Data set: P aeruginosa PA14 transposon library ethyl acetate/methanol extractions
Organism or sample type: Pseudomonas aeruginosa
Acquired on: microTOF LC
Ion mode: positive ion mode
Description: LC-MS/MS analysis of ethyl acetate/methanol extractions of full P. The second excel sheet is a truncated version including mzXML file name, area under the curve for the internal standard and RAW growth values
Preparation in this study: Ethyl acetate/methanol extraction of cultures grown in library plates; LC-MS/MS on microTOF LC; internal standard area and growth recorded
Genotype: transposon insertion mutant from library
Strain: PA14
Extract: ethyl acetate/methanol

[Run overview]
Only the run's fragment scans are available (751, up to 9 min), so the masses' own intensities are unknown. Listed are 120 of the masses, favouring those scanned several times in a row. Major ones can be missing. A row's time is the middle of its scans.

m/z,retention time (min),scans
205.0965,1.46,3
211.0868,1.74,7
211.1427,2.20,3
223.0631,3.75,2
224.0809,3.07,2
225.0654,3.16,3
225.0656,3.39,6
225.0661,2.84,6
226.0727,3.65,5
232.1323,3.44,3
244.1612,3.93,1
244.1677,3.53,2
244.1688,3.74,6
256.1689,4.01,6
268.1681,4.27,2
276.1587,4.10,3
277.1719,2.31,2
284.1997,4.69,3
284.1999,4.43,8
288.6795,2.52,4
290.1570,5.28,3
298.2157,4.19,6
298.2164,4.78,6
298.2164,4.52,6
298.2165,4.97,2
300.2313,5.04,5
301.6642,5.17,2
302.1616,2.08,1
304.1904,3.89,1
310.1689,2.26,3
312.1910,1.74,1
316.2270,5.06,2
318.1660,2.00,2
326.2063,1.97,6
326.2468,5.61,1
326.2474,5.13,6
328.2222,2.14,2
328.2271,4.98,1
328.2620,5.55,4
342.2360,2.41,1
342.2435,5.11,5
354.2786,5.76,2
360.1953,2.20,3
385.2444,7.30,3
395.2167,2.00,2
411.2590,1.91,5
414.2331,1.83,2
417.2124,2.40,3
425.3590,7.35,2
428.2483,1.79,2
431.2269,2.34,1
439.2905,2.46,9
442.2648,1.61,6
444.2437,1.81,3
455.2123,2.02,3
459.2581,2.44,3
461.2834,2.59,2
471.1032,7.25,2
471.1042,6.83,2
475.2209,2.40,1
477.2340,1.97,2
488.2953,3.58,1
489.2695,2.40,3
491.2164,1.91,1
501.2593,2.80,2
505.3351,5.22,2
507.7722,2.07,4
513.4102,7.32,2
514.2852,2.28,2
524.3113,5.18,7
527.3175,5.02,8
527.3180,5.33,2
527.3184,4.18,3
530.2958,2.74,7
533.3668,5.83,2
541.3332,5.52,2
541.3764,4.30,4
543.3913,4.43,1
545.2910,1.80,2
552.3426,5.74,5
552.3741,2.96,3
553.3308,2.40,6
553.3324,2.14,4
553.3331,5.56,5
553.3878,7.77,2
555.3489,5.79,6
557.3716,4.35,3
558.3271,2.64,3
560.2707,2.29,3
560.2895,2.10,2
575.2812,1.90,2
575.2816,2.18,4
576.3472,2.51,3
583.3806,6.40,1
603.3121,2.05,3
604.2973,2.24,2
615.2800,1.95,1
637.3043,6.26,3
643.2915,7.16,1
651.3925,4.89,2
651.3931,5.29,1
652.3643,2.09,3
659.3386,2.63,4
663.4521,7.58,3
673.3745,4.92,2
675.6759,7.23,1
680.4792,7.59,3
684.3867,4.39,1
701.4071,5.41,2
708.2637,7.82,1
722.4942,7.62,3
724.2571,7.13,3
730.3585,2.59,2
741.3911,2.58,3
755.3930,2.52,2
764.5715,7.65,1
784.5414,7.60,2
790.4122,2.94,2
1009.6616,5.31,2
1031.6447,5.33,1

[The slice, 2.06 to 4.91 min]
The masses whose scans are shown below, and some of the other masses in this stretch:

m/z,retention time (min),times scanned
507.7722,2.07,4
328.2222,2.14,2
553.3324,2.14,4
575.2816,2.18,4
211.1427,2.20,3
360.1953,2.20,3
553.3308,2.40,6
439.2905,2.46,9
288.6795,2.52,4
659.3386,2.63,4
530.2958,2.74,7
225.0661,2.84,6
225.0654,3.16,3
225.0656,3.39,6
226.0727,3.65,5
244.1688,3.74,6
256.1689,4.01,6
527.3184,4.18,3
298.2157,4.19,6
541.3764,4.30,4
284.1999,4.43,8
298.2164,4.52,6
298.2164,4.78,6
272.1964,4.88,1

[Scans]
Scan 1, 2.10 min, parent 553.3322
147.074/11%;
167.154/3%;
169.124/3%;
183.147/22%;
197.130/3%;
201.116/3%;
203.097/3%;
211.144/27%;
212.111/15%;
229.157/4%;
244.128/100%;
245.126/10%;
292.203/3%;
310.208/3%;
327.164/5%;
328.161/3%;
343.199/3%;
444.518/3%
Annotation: Ion C26H45N6O7+, likely [M+H]+ of C26H44N6O7; structure open. A better scan would help confirm this. Estimated probability 0.88.
Fragment ions: m/z 211.144 C11H19N2O2+
Possible structures for C26H44N6O7 [M+H]+ (probability): 0.39 CC(C)CC(N)C(=O)N1CCCC1C(=O)NC(C(=O)N1CCCC1C(=O)NC(CCC(N)=O)C(=O)O)C(C)C | 0.05 CCC(C)C(N)C(=O)N1CCCC1C(=O)NC(C(=O)N1CCCC1C(=O)NC(CCC(N)=O)C(=O)O)C(C)C (in silico) | 0.56 other

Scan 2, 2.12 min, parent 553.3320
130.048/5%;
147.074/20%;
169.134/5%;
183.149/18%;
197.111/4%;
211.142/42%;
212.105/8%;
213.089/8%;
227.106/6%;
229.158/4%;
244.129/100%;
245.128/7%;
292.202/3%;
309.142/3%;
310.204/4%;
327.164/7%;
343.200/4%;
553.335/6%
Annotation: Ion C26H45N6O7+, likely [M+H]+ of C26H44N6O7; structure open. A better scan would help confirm this. Estimated probability 0.82.
Fragment ions: m/z 169.134 C9H17N2O+ | m/z 183.149 C10H19N2O+ | m/z 244.129 C10H18N3O4+ | m/z 245.128 C14H17N2O2+ | m/z 553.335 precursor

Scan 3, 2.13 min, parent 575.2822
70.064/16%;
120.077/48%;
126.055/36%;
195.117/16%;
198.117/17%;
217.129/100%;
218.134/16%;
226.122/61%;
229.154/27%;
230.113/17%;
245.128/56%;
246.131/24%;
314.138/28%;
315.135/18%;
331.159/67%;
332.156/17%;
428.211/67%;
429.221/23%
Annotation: Ion formula probably C27H39N6O8+. Estimated probability 0.58.
Fragment ions: m/z 70.064 C4H8N+ | m/z 120.077 C3H10N3O2+ | m/z 126.055 C6H8NO2+ | m/z 195.117 C15H15+ | m/z 217.129 C8H17N4O3+ | m/z 226.122 C15H16NO+ | m/z 229.154 C11H21N2O3+ | m/z 230.113 C9H16N3O4+ | m/z 245.128 C14H17N2O2+ | m/z 332.156 C12H22N5O6+
Possible structures for C27H38N6O8 [M+H]+ (probability): 0.20 NC(=O)CCC(NC(=O)C1CCCN1C(=O)C1CCCN1C(=O)C(N)Cc1ccccc1)C(=O)NC(CO)C(=O)O | 0.80 other

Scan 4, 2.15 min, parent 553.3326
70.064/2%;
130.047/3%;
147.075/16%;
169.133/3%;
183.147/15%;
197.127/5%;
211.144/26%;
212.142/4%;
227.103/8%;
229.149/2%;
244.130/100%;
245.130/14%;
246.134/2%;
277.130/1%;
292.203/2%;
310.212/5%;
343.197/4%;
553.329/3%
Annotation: Tentatively CC(C)CC(N)C(=O)N1CCCC1C(=O)NC(C(=O)N1CCCC1C(=O)NC(CCC(N)=O)C(=O)O)C(C)C or a related isomer (C26H44N6O7, [M+H]+). Estimated probability 0.54.
Fragment ions: m/z 147.075 C5H11N2O3+ | m/z 197.127 C10H17N2O2+ | m/z 211.144 C11H19N2O2+ | m/z 244.130 C10H18N3O4+ | m/z 310.212 C16H28N3O3+ | m/z 553.329 precursor

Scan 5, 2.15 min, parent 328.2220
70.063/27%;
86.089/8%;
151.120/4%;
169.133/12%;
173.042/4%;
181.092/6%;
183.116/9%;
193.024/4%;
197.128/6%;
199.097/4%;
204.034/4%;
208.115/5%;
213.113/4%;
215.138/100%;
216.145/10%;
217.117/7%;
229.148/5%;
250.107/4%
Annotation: Ion C16H30N3O4+, likely [M+H]+ of C16H29N3O4; structure open. Estimated probability 0.83.
Fragment ions: m/z 169.133 C9H17N2O+ | m/z 183.116 C14H15+ | m/z 197.128 C10H17N2O2+ | m/z 213.113 C11H17O4+ | m/z 215.138 C10H19N2O3+ | m/z 217.117 C9H17N2O4+
Possible structures for C16H29N3O4 [M+H]+ (probability): 0.31 Ile-Pro-Val, CCC(C)C(N)C(=O)N1CCCC1C(=O)NC(C(=O)O)C(C)C | 0.05 CCC(C)C(NC(=O)C1CCCN1C(=O)C(N)C(C)C)C(=O)O | 0.04 CC(C)C(NC(=O)C1CCCN1C(=O)CNC(C)(C)C)C(=O)O | 0.60 other

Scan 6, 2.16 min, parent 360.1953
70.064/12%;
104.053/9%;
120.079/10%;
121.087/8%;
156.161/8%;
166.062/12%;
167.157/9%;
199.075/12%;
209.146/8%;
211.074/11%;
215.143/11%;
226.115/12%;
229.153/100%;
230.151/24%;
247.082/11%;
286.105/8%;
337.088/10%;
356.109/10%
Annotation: Ion formula probably C16H30N3O4S+. A better scan would help confirm this. Estimated probability 0.68.
Fragment ions: m/z 70.064 C4H8N+ | m/z 104.053 C4H10NS+ | m/z 120.079 C8H10N+ | m/z 121.087 C5H13O3+ | m/z 199.075 C5H15N2O4S+ | m/z 215.143 C15H19O+ | m/z 229.153 C11H21N2O3+ | m/z 230.151 C10H20N3O3+
Possible structures for C16H29N3O4S [M+H]+ (probability): 0.19 Met-Pro-Ile, CCC(C)C(NC(=O)C1CCCN1C(=O)C(N)CCSC)C(=O)O | 0.10 CSCCC(N)C(=O)N1CCC(C(=O)NC(C(=O)O)C(C)C)CC1 | 0.05 Met-Pro-Leu, CSCCC(N)C(=O)N1CCCC1C(=O)NC(CC(C)C)C(=O)O | 0.66 other

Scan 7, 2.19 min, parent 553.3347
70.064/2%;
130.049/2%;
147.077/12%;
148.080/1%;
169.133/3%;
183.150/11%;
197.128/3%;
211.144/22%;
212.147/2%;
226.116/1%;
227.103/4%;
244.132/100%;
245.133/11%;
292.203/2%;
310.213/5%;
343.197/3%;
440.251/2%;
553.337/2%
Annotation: Tentatively CC(C)CC(N)C(=O)N1CCCC1C(=O)NC(C(=O)N1CCCC1C(=O)NC(CCC(N)=O)C(=O)O)C(C)C or a related isomer (C26H44N6O7, [M+H]+). Estimated probability 0.54.
Fragment ions: m/z 147.077 C5H11N2O3+ | m/z 183.150 C10H19N2O+ | m/z 211.144 C11H19N2O2+ | m/z 553.337 precursor

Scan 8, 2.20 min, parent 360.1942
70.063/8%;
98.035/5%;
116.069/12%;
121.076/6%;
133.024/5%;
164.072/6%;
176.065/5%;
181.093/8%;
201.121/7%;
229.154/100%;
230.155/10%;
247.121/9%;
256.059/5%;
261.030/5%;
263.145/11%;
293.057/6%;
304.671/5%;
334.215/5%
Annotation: Ion formula probably C16H30N3O4S+. A better scan would help confirm this. Estimated probability 0.67.
Fragment ions: m/z 98.035 C3H4N3O+ | m/z 116.069 C5H10NO2+ | m/z 121.076 C7H9N2+ | m/z 133.024 C3H5N2O4+ | m/z 201.121 C9H17N2O3+ | m/z 229.154 C11H21N2O3+
Possible structures for C16H29N3O4S [M+H]+ (probability): 0.19 Met-Pro-Ile, CCC(C)C(NC(=O)C1CCCN1C(=O)C(N)CCSC)C(=O)O | 0.10 CSCCC(N)C(=O)N1CCC(C(=O)NC(C(=O)O)C(C)C)CC1 | 0.05 Met-Pro-Leu, CSCCC(N)C(=O)N1CCCC1C(=O)NC(CC(C)C)C(=O)O | 0.66 other

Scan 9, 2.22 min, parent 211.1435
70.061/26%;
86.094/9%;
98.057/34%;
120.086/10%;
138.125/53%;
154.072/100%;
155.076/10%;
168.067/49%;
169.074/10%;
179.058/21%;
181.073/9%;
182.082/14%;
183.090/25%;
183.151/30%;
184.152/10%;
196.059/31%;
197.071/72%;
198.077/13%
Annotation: Tentatively Cyclo(proline-leucine), CC(C)CC1NC(=O)C2CCCN2C1=O or a related isomer (C11H18N2O2, [M+H]+). Some main peaks are unassigned, so the spectrum may be mixed.

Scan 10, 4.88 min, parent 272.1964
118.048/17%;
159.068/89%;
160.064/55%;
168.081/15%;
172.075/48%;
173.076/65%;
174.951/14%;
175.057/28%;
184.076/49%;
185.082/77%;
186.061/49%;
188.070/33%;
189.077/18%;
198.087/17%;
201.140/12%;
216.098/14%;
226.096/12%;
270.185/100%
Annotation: Probably not a sample metabolite as such: magnesium adduct ion, MgC13H27N3Na+. A better scan would help confirm this. Estimated probability 0.64.

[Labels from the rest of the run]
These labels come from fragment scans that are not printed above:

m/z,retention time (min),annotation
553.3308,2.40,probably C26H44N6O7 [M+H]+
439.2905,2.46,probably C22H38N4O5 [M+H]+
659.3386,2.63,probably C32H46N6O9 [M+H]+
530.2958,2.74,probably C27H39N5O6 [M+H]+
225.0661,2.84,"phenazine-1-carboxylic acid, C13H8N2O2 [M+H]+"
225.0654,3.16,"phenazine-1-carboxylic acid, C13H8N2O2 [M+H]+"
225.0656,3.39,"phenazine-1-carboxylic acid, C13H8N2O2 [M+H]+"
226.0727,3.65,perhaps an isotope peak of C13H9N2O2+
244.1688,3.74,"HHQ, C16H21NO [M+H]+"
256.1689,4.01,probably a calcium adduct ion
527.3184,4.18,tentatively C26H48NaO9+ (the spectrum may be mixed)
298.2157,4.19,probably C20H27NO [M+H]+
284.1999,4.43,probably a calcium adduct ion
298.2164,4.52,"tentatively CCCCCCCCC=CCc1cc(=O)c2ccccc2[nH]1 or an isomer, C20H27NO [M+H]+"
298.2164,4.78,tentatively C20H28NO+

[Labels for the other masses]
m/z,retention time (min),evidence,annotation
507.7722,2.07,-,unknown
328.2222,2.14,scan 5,probably C16H29N3O4 [M+H]+
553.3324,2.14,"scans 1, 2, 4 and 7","tentatively CC(C)CC(N)C(=O)N1CCCC1C(=O)NC(C(=O)N1CCCC1C(=O)NC(CCC(N)=O)C(=O)O)C(C)C or an isomer, C26H44N6O7 [M+H]+"
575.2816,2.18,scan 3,tentatively C27H39N6O8+
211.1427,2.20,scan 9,"tentatively Cyclo(proline-leucine) or an isomer, C11H18N2O2 [M+H]+ (the spectrum may be mixed)"
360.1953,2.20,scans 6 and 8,tentatively C16H30N3O4S+
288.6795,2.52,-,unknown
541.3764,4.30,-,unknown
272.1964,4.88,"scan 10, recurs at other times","probably a magnesium adduct ion (perhaps background, or a peak's tail)"